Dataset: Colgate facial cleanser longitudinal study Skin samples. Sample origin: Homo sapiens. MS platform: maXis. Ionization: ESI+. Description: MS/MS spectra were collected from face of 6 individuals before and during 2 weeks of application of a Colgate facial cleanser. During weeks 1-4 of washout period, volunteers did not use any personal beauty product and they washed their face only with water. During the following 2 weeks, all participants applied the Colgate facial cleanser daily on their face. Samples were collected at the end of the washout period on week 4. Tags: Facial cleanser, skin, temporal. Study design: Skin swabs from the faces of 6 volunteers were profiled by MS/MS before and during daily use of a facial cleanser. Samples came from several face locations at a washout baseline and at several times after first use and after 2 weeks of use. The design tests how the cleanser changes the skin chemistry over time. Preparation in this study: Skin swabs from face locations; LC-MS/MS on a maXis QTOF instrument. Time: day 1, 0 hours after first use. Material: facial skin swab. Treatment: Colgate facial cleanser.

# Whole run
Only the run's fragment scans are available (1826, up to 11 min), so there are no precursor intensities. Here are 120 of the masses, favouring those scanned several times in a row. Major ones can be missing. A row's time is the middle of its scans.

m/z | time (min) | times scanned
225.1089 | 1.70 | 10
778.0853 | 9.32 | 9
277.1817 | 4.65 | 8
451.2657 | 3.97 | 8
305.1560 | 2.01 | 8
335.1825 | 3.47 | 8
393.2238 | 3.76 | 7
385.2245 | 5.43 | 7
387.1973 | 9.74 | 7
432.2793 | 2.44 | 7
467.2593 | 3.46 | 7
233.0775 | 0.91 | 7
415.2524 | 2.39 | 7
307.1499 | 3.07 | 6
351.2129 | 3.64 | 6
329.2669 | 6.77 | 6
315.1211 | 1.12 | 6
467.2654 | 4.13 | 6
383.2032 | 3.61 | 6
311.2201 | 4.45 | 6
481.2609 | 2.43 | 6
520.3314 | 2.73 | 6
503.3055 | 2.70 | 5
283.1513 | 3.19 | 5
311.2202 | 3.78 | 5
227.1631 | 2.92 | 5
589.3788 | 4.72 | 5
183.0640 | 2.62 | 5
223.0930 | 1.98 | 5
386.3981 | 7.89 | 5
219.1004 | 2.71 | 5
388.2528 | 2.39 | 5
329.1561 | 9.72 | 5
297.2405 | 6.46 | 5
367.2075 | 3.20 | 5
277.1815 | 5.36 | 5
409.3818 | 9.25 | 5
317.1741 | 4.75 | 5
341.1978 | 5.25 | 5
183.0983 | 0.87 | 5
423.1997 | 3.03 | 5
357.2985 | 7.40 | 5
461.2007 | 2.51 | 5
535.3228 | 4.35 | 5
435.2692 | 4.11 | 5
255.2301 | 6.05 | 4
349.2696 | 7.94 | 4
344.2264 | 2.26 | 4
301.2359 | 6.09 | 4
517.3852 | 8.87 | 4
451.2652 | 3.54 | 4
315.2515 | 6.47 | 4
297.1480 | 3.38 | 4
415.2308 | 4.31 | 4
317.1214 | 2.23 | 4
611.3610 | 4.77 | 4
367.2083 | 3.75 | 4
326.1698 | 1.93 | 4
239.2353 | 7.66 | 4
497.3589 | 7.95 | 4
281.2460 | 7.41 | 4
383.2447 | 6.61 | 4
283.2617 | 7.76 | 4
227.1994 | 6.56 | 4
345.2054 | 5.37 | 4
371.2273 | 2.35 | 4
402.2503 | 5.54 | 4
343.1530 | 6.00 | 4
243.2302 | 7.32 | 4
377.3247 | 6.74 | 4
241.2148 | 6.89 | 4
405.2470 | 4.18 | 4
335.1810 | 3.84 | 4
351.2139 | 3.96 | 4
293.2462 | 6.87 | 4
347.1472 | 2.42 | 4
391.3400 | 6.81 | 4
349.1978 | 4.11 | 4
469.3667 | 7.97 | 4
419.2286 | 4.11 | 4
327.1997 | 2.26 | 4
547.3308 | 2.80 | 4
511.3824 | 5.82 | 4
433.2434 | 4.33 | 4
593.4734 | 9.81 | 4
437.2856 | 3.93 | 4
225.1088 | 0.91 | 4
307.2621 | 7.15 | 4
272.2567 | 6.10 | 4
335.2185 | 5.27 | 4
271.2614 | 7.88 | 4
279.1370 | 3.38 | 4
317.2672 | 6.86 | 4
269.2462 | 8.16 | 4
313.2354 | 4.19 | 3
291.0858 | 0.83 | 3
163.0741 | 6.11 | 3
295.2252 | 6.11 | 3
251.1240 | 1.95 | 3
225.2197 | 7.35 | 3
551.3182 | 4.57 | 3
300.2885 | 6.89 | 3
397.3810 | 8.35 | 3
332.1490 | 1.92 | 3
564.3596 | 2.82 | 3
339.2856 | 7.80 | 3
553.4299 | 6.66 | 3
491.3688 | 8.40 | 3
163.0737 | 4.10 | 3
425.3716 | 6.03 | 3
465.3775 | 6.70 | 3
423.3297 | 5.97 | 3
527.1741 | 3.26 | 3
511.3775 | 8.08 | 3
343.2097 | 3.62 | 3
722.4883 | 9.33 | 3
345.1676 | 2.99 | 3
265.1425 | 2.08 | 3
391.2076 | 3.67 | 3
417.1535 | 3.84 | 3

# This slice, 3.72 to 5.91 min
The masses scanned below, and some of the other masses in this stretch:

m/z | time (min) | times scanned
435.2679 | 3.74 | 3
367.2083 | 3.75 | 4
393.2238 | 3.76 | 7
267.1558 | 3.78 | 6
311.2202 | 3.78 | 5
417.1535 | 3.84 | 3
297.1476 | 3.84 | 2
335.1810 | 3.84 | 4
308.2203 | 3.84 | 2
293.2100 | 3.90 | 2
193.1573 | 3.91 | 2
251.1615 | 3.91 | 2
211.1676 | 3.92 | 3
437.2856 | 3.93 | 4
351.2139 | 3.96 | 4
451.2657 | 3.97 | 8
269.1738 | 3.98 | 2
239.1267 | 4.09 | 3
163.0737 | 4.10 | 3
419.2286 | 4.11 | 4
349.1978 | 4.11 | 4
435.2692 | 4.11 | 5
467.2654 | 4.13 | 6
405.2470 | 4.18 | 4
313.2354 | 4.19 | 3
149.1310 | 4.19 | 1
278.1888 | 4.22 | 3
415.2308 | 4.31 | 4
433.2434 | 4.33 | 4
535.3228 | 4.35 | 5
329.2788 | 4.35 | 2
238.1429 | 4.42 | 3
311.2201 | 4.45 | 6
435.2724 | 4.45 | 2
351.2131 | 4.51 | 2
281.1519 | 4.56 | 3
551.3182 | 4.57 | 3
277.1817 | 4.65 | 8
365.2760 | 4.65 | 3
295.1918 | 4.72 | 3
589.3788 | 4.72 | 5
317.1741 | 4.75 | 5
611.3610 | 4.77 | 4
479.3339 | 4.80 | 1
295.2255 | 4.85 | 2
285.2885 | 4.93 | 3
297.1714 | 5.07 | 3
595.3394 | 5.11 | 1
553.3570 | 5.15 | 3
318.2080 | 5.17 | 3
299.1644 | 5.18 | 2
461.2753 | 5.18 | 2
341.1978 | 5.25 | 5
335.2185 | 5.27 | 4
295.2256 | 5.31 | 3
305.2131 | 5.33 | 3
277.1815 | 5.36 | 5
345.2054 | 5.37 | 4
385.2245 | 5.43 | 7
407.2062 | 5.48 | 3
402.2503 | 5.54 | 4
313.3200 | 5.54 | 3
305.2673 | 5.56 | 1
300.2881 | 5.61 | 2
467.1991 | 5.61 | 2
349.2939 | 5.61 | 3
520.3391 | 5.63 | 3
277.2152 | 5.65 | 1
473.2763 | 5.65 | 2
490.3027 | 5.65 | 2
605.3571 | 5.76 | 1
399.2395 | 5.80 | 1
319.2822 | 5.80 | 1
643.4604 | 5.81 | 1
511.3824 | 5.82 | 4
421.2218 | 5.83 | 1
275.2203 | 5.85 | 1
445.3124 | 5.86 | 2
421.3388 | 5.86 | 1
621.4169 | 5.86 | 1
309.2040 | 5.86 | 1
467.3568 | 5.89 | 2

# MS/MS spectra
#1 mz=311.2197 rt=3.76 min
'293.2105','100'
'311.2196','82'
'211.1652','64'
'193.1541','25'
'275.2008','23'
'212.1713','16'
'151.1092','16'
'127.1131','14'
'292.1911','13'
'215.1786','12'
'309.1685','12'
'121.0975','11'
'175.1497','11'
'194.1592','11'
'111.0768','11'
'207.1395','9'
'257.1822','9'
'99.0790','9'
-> Ion formula probably C18H31O4+.

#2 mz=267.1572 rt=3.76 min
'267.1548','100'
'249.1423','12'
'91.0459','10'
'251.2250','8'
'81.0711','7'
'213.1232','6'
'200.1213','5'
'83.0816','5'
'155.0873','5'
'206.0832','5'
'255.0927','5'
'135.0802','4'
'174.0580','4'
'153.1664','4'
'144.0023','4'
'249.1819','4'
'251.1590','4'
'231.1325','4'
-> Ion formula C15H23O4+; adduct and structure open. This scan alone may not settle the call.

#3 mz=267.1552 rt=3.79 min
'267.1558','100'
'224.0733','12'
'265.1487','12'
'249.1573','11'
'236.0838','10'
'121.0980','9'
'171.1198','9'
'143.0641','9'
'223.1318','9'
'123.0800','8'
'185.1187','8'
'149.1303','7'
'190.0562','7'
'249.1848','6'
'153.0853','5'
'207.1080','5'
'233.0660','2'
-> Ion formula probably C13H24NaO4+. This scan alone may not settle the call.

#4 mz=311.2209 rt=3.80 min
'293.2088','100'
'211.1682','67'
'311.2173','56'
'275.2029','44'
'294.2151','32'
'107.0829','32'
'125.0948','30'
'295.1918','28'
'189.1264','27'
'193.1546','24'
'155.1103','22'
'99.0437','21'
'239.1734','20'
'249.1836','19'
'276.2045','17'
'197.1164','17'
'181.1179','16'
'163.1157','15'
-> C18H31O4+; most likely C18H30O4 as [M+H]+. No structure assigned.

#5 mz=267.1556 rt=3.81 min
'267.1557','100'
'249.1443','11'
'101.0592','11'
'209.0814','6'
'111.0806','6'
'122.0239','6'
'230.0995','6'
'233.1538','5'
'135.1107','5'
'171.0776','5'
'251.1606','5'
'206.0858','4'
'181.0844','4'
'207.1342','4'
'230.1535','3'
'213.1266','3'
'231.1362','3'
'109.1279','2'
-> Ion formula probably C13H24NaO4+. This scan alone may not settle the call.

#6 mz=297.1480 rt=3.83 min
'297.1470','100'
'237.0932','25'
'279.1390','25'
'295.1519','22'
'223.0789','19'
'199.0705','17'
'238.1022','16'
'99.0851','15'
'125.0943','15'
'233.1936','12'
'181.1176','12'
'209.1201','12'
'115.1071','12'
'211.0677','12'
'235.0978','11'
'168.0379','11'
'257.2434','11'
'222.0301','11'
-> Ion formula probably C19H21O3+. Much of the strong signal is not assigned to this ion.

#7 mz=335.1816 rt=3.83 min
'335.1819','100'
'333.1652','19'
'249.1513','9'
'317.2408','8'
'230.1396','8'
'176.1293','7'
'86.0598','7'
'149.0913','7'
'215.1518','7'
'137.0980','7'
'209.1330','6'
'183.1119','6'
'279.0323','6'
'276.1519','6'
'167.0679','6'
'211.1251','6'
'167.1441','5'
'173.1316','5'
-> Ion formula probably C17H28NaO5+. This scan alone may not settle the call.

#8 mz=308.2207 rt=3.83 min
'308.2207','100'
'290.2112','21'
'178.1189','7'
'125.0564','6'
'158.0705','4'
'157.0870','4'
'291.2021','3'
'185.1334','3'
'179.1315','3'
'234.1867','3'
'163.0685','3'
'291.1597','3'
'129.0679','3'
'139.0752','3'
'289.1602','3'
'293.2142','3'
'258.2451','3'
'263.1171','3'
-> C18H30NO3+; most likely C18H29NO3 as [M+H]+. No structure assigned.

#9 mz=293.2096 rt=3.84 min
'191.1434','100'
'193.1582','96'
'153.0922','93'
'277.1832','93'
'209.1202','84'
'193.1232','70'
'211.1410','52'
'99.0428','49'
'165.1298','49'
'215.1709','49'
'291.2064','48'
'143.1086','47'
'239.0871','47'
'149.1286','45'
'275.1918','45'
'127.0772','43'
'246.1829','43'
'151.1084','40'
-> Ion formula probably C18H29O3+. This scan alone may not settle the call.

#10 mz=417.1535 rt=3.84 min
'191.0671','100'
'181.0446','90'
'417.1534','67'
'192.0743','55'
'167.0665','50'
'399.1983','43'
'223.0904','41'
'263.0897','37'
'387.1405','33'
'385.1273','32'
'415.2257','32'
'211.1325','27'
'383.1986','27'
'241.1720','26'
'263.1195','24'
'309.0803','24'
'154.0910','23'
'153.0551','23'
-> Neutral losses: CH2O to 387.1405, CH4O to 385.1273.

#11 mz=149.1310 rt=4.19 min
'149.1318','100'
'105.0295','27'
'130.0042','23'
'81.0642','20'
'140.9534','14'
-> Ion formula probably C11H17+. This scan alone may not settle the call.

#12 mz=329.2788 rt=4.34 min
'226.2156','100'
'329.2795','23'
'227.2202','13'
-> Ion formula C18H37N2O3+; adduct and structure open.
Ranked candidates:
carboxymethyl-[2-(dodecanoylamino)ethyl]-dimethylazanium, CCCCCCCCCCCC(=O)NCC[N+](C)(C)CC(=O)[O-] as [M+H]+: 0.25
carboxymethyl-dimethyl-[3-(undecanoylamino)propyl]azanium, CCCCCCCCCCC(=O)NCCC[N+](C)(C)CC(=O)O as [M]+: 0.08
other: 0.67
Fragment ions:
226.2156 C14H28NO+
329.2795 precursor

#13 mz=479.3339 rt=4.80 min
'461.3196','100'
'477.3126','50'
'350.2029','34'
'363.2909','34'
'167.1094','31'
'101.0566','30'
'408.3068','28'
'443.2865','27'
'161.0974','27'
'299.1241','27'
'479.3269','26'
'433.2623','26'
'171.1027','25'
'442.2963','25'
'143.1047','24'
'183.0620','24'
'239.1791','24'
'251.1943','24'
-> Neutral losses: H2O to 461.3196.

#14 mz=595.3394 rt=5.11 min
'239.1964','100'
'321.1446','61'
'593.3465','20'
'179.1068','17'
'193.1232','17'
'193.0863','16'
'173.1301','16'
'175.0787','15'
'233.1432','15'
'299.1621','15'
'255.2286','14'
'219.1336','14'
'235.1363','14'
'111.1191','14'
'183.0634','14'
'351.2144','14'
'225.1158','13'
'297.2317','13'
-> Unknown.

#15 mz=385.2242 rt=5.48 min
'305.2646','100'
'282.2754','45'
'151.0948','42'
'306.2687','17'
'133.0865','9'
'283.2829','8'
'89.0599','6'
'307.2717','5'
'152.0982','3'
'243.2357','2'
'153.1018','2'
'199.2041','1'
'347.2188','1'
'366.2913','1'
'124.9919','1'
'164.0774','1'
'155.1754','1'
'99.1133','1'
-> Tentatively 2-[2-(2-undecoxyethoxy)ethoxy]ethyl hydrogen sulfate, CCCCCCCCCCCOCCOCCOCCOS(=O)(=O)O or a related isomer (C17H36O7S, [M+H]+). Likely class: Organic sulfuric acids and derivatives. This scan alone may not settle the call.
Fragment ions:
89.0599 C4H9O2+
151.0948 C6H15O4+
305.2646 C17H37O4+

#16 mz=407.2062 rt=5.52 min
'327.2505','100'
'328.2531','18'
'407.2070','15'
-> Appears at about the same time as scan 15, and together they fit one molecule, C17H36O7S, as [M+H]+ there and [M+Na]+ here. That would make the ion C17H36NaO7S+.
Ranked candidates for C17H36O7S [M+Na]+:
2-[2-(2-undecoxyethoxy)ethoxy]ethyl hydrogen sulfate, CCCCCCCCCCCOCCOCCOCCOS(=O)(=O)O: 0.45
other: 0.55
Fragment ions:
327.2505 C17H36NaO4+
407.2070 precursor

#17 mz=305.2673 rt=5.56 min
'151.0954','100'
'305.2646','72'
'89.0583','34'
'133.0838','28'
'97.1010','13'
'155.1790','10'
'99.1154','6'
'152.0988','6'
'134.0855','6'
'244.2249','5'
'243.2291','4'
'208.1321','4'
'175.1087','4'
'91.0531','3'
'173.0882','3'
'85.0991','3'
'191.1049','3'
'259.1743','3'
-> C17H37O4+; most likely C17H36O4 as [M+H]+. No structure assigned.
Ranked candidates for C17H36O4 [M+H]+:
2-[2-(2-undecoxyethoxy)ethoxy]ethanol, CCCCCCCCCCCOCCOCCOCCO: 0.58
other: 0.42
Fragment ions:
97.1010 C7H13+
99.1154 C7H15+
151.0954 C6H15O4+
155.1790 C11H23+
243.2291 C15H31O2+
305.2646 precursor

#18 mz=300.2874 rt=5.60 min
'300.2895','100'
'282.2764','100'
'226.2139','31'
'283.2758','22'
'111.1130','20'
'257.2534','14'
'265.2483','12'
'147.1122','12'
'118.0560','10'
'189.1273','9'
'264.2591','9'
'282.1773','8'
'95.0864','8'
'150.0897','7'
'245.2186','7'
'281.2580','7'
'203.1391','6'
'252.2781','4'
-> Ion formula C18H38NO2+; adduct and structure open.
Fragment ions:
226.2139 C14H28NO+
282.2764 C18H36NO+
300.2895 precursor

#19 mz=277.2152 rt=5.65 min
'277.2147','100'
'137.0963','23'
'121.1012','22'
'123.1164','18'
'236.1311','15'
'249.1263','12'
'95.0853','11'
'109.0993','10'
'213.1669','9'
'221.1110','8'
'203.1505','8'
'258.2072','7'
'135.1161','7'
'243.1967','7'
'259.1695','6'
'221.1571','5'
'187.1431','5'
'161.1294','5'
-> Ion formula C18H29O2+; adduct and structure open.
Fragment ions:
95.0853 C7H11+
109.0993 C8H13+
121.1012 C9H13+
123.1164 C9H15+
135.1161 C10H15+
137.0963 C9H13O+
277.2147 precursor

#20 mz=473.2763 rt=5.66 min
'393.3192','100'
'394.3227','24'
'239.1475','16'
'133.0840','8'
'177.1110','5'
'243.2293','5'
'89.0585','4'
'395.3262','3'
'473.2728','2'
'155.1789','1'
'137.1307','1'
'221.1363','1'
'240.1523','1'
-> C21H45O9S+; most likely C21H44O9S as [M+H]+. No structure assigned.
Ranked candidates for C21H44O9S [M+H]+:
CCCCCCCCCCCOCCOCCOCCOCCOCCOS(=O)(=O)O (in silico): 0.20
other: 0.80
Fragment ions:
133.0840 C6H13O3+
177.1110 C8H17O4+
239.1475 C10H23O6+
243.2293 C15H31O2+
393.3192 C21H45O6+
473.2728 precursor

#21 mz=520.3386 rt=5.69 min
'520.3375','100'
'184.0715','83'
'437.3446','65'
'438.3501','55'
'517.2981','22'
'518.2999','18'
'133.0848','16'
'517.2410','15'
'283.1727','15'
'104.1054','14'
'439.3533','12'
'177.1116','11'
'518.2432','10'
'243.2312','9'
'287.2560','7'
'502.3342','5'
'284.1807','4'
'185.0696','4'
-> [M+H]+ of LPC 18:2, C26H50NO7P (rule-based lipid annotation).
Fragment ions:
104.1054 C5H14NO+
184.0715 C5H15NO4P+
243.2312 C15H31O2+
287.2560 C17H35O3+
520.3375 precursor

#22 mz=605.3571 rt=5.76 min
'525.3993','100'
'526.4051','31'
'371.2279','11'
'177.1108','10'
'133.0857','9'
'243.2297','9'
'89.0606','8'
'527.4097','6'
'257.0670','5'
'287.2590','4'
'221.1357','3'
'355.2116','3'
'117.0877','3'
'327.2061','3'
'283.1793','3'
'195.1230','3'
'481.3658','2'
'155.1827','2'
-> C27H57O12S+; most likely C27H56O12S as [M+H]+. No structure assigned.
Ranked candidates for C27H56O12S [M+H]+:
CCCCCCCCCCCOCCOCCOCCOCCOCCOCCOCCOCCOS(=O)(=O)O (in silico): 0.22
other: 0.78
Fragment ions:
133.0857 C6H13O3+
177.1108 C8H17O4+
243.2297 C15H31O2+
257.0670 C8H17O7S+
525.3993 C27H57O9+

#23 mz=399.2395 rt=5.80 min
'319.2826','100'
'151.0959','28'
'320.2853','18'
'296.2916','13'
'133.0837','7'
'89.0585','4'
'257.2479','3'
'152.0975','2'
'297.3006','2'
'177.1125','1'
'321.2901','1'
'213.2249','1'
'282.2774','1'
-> Tentatively 2-[2-(2-dodecoxyethoxy)ethoxy]ethyl hydrogen sulfate, CCCCCCCCCCCCOCCOCCOCCOS(=O)(=O)O or a related isomer (C18H38O7S, [M+H]+).
Fragment ions:
89.0585 C4H9O2+
133.0837 C6H13O3+
151.0959 C6H15O4+
319.2826 C18H39O4+

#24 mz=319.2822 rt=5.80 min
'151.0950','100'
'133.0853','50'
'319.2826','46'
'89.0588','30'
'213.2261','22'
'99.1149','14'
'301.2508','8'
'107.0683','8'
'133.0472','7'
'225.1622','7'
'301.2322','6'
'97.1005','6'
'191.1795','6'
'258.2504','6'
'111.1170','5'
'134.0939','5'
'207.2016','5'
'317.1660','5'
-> Ion formula C18H39O4+; adduct and structure open.
Fragment ions:
97.1005 C7H13+
99.1149 C7H15+
107.0683 C4H11O3+
111.1170 C8H15+
151.0950 C6H15O4+
319.2826 precursor

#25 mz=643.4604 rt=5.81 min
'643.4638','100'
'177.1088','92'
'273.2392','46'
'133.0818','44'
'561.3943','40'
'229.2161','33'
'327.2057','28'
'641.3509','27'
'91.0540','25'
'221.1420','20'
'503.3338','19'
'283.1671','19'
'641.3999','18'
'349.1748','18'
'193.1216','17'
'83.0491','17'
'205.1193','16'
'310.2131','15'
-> C32H67O12+; most likely C32H66O12 as [M+H]+. No structure assigned.

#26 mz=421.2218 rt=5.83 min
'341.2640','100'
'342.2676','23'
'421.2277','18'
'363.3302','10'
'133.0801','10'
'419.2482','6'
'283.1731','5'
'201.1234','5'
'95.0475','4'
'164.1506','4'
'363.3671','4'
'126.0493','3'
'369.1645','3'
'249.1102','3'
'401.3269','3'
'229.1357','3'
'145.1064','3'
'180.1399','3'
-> Appears at about the same time as scan 23, and together they fit one molecule, C18H38O7S, as [M+H]+ there and [M+Na]+ here. The ion is then C18H38NaO7S+.
Ranked candidates for C18H38O7S [M+Na]+:
2-[2-(2-dodecoxyethoxy)ethoxy]ethyl hydrogen sulfate, CCCCCCCCCCCCOCCOCCOCCOS(=O)(=O)O: 0.44
other: 0.56
Fragment ions:
283.1731 C12H27O7+
341.2640 C18H38NaO4+

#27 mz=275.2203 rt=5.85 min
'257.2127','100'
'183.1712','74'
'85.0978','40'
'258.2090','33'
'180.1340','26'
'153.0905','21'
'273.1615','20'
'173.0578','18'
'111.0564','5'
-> Ion formula C15H31O4+; adduct and structure open. This scan alone may not settle the call. Much of the strong signal is not assigned to this ion.

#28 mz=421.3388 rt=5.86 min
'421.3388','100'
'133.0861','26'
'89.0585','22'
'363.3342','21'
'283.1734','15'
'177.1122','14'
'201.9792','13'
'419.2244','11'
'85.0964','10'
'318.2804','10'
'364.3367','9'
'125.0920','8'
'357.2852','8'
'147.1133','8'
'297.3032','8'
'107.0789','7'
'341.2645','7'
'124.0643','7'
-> Ion formula probably C23H46N2NaO3+. This scan alone may not settle the call.

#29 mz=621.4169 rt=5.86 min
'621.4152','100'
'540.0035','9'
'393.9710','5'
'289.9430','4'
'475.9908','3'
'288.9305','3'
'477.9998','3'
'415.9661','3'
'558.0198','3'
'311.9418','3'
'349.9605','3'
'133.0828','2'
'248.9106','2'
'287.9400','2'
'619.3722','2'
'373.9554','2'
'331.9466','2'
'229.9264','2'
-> Ion formula probably C30H62NaO11+. Another ion of the same compound would help confirm this.

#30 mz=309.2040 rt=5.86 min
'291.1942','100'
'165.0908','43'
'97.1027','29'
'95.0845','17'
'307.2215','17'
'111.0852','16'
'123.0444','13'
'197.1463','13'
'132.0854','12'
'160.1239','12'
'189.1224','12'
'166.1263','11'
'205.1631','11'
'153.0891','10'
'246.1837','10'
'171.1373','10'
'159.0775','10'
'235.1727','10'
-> Ion formula probably C18H29O4+.
Fragment ions:
95.0845 C7H11+
123.0444 C7H7O2+
153.0891 C9H13O2+
165.0908 C10H13O2+
171.1373 C10H19O2+
291.1942 C18H27O3+

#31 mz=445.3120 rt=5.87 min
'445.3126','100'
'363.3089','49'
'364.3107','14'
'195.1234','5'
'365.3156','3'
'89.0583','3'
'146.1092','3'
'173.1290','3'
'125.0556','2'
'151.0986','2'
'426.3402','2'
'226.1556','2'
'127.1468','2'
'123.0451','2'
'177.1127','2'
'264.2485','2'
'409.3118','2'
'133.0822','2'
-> Ion formula probably C22H46NaO7+. Another ion of the same compound would help confirm this.
Fragment ions:
89.0583 C4H9O2+
125.0556 C5H10NaO2+
127.1468 C9H19+
363.3089 C20H43O5+
445.3126 precursor

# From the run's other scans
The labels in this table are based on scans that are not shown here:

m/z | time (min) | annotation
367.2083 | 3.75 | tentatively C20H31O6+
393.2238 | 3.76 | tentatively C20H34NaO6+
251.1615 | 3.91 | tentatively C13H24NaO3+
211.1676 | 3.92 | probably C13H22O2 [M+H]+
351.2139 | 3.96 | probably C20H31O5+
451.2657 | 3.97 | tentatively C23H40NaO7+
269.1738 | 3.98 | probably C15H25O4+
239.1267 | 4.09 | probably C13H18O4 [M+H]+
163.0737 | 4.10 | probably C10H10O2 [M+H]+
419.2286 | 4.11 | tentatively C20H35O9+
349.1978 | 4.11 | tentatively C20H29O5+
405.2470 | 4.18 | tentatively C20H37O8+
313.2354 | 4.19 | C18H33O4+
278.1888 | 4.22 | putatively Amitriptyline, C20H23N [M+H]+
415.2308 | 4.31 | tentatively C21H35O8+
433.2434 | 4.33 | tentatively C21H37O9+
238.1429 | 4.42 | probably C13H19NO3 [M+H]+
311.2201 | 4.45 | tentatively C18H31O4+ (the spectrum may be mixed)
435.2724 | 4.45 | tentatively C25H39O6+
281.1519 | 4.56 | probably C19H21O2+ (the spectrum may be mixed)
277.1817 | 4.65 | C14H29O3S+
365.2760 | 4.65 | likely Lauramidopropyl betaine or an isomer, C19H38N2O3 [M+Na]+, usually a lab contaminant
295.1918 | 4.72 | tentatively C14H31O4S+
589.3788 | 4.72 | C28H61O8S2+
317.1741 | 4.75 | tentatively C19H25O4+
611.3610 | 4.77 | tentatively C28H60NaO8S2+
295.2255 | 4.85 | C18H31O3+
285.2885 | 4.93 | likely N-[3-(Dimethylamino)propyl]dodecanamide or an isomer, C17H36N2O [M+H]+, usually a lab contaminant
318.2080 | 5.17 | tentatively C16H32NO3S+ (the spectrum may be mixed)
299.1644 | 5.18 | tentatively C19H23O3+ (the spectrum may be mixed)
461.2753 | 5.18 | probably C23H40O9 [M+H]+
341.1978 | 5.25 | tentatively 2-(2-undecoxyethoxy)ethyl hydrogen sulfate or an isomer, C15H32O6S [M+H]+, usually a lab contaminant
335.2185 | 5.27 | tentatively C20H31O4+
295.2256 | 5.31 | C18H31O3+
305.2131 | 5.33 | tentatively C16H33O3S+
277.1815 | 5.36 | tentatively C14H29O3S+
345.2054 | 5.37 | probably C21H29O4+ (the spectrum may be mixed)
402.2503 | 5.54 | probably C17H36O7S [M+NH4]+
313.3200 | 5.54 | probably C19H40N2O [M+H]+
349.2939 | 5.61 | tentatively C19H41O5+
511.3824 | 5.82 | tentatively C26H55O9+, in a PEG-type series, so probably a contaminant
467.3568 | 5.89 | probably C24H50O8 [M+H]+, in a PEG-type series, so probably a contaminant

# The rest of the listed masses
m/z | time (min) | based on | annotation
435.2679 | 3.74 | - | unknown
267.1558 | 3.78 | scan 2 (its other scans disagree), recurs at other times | probably C15H23O4+ (perhaps background, or a peak's tail)
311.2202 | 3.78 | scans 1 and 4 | probably C18H30O4 [M+H]+
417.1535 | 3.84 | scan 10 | unknown
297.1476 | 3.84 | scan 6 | tentatively C19H21O3+ (the spectrum may be mixed)
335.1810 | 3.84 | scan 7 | tentatively C17H28NaO5+
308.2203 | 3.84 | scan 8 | probably C18H29NO3 [M+H]+
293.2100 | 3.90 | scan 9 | tentatively C18H29O3+
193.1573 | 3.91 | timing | probably [M+H-H2O]+ of the molecule that gives 211.1676 (C13H22O2)
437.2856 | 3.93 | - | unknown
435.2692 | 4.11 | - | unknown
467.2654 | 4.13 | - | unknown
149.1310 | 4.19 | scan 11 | tentatively C11H17+
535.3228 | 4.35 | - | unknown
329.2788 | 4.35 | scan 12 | C18H37N2O3+
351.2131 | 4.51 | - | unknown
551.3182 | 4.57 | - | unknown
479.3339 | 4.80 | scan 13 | unknown
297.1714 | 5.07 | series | likely a PEG-type polymer or detergent, in a series with steps of C2H4O
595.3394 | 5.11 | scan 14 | unknown
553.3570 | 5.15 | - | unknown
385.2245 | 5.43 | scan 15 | tentatively 2-[2-(2-undecoxyethoxy)ethoxy]ethyl hydrogen sulfate or an isomer, C17H36O7S [M+H]+, usually a lab contaminant
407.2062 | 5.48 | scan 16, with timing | probably [M+Na]+ of the molecule that gives 385.2245 (C17H36O7S), usually a lab contaminant
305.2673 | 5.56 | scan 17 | probably C17H36O4 [M+H]+
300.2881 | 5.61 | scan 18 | C18H38NO2+
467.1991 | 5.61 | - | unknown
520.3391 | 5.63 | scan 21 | LPC 18:2, C26H50NO7P [M+H]+
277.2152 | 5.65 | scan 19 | C18H29O2+
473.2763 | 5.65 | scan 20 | probably C21H44O9S [M+H]+, in a PEG-type series, so probably a contaminant
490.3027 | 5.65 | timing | probably [M+NH4]+ of the molecule that gives 473.2763 (C21H44O9S), in a PEG-type series, so probably a contaminant
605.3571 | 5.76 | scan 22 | probably C27H56O12S [M+H]+
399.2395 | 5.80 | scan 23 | tentatively 2-[2-(2-dodecoxyethoxy)ethoxy]ethyl hydrogen sulfate or an isomer, C18H38O7S [M+H]+, usually a lab contaminant
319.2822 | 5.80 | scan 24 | C18H39O4+
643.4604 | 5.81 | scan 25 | probably C32H66O12 [M+H]+
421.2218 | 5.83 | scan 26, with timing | probably [M+Na]+ of the molecule that gives 399.2395 (C18H38O7S), usually a lab contaminant
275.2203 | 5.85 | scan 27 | probably C15H31O4+ (the spectrum may be mixed)
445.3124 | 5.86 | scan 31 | tentatively C22H46NaO7+
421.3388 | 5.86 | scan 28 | tentatively C23H46N2NaO3+
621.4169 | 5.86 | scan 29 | tentatively C30H62NaO11+
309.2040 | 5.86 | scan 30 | tentatively C18H29O4+

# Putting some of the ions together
- At 3.92 min, 2 masses probably come from one molecule, C13H22O2: 211.1676 [M+H]+ and 193.1573 [M+H-H2O]+.
- At 5.43 min, 2 masses probably come from one molecule, tentatively 2-[2-(2-undecoxyethoxy)ethoxy]ethyl hydrogen sulfate or an isomer (C17H36O7S), usually a lab contaminant: 385.2245 [M+H]+ and 407.2062 [M+Na]+.
- At 5.65 min, 2 masses probably come from one molecule, C21H44O9S, in a PEG-type series, so probably a contaminant: 473.2763 [M+H]+ and 490.3027 [M+NH4]+.
- At 5.80 min, 2 masses probably come from one molecule, tentatively 2-[2-(2-dodecoxyethoxy)ethoxy]ethyl hydrogen sulfate or an isomer (C18H38O7S), usually a lab contaminant: 399.2395 [M+H]+ and 421.2218 [M+Na]+.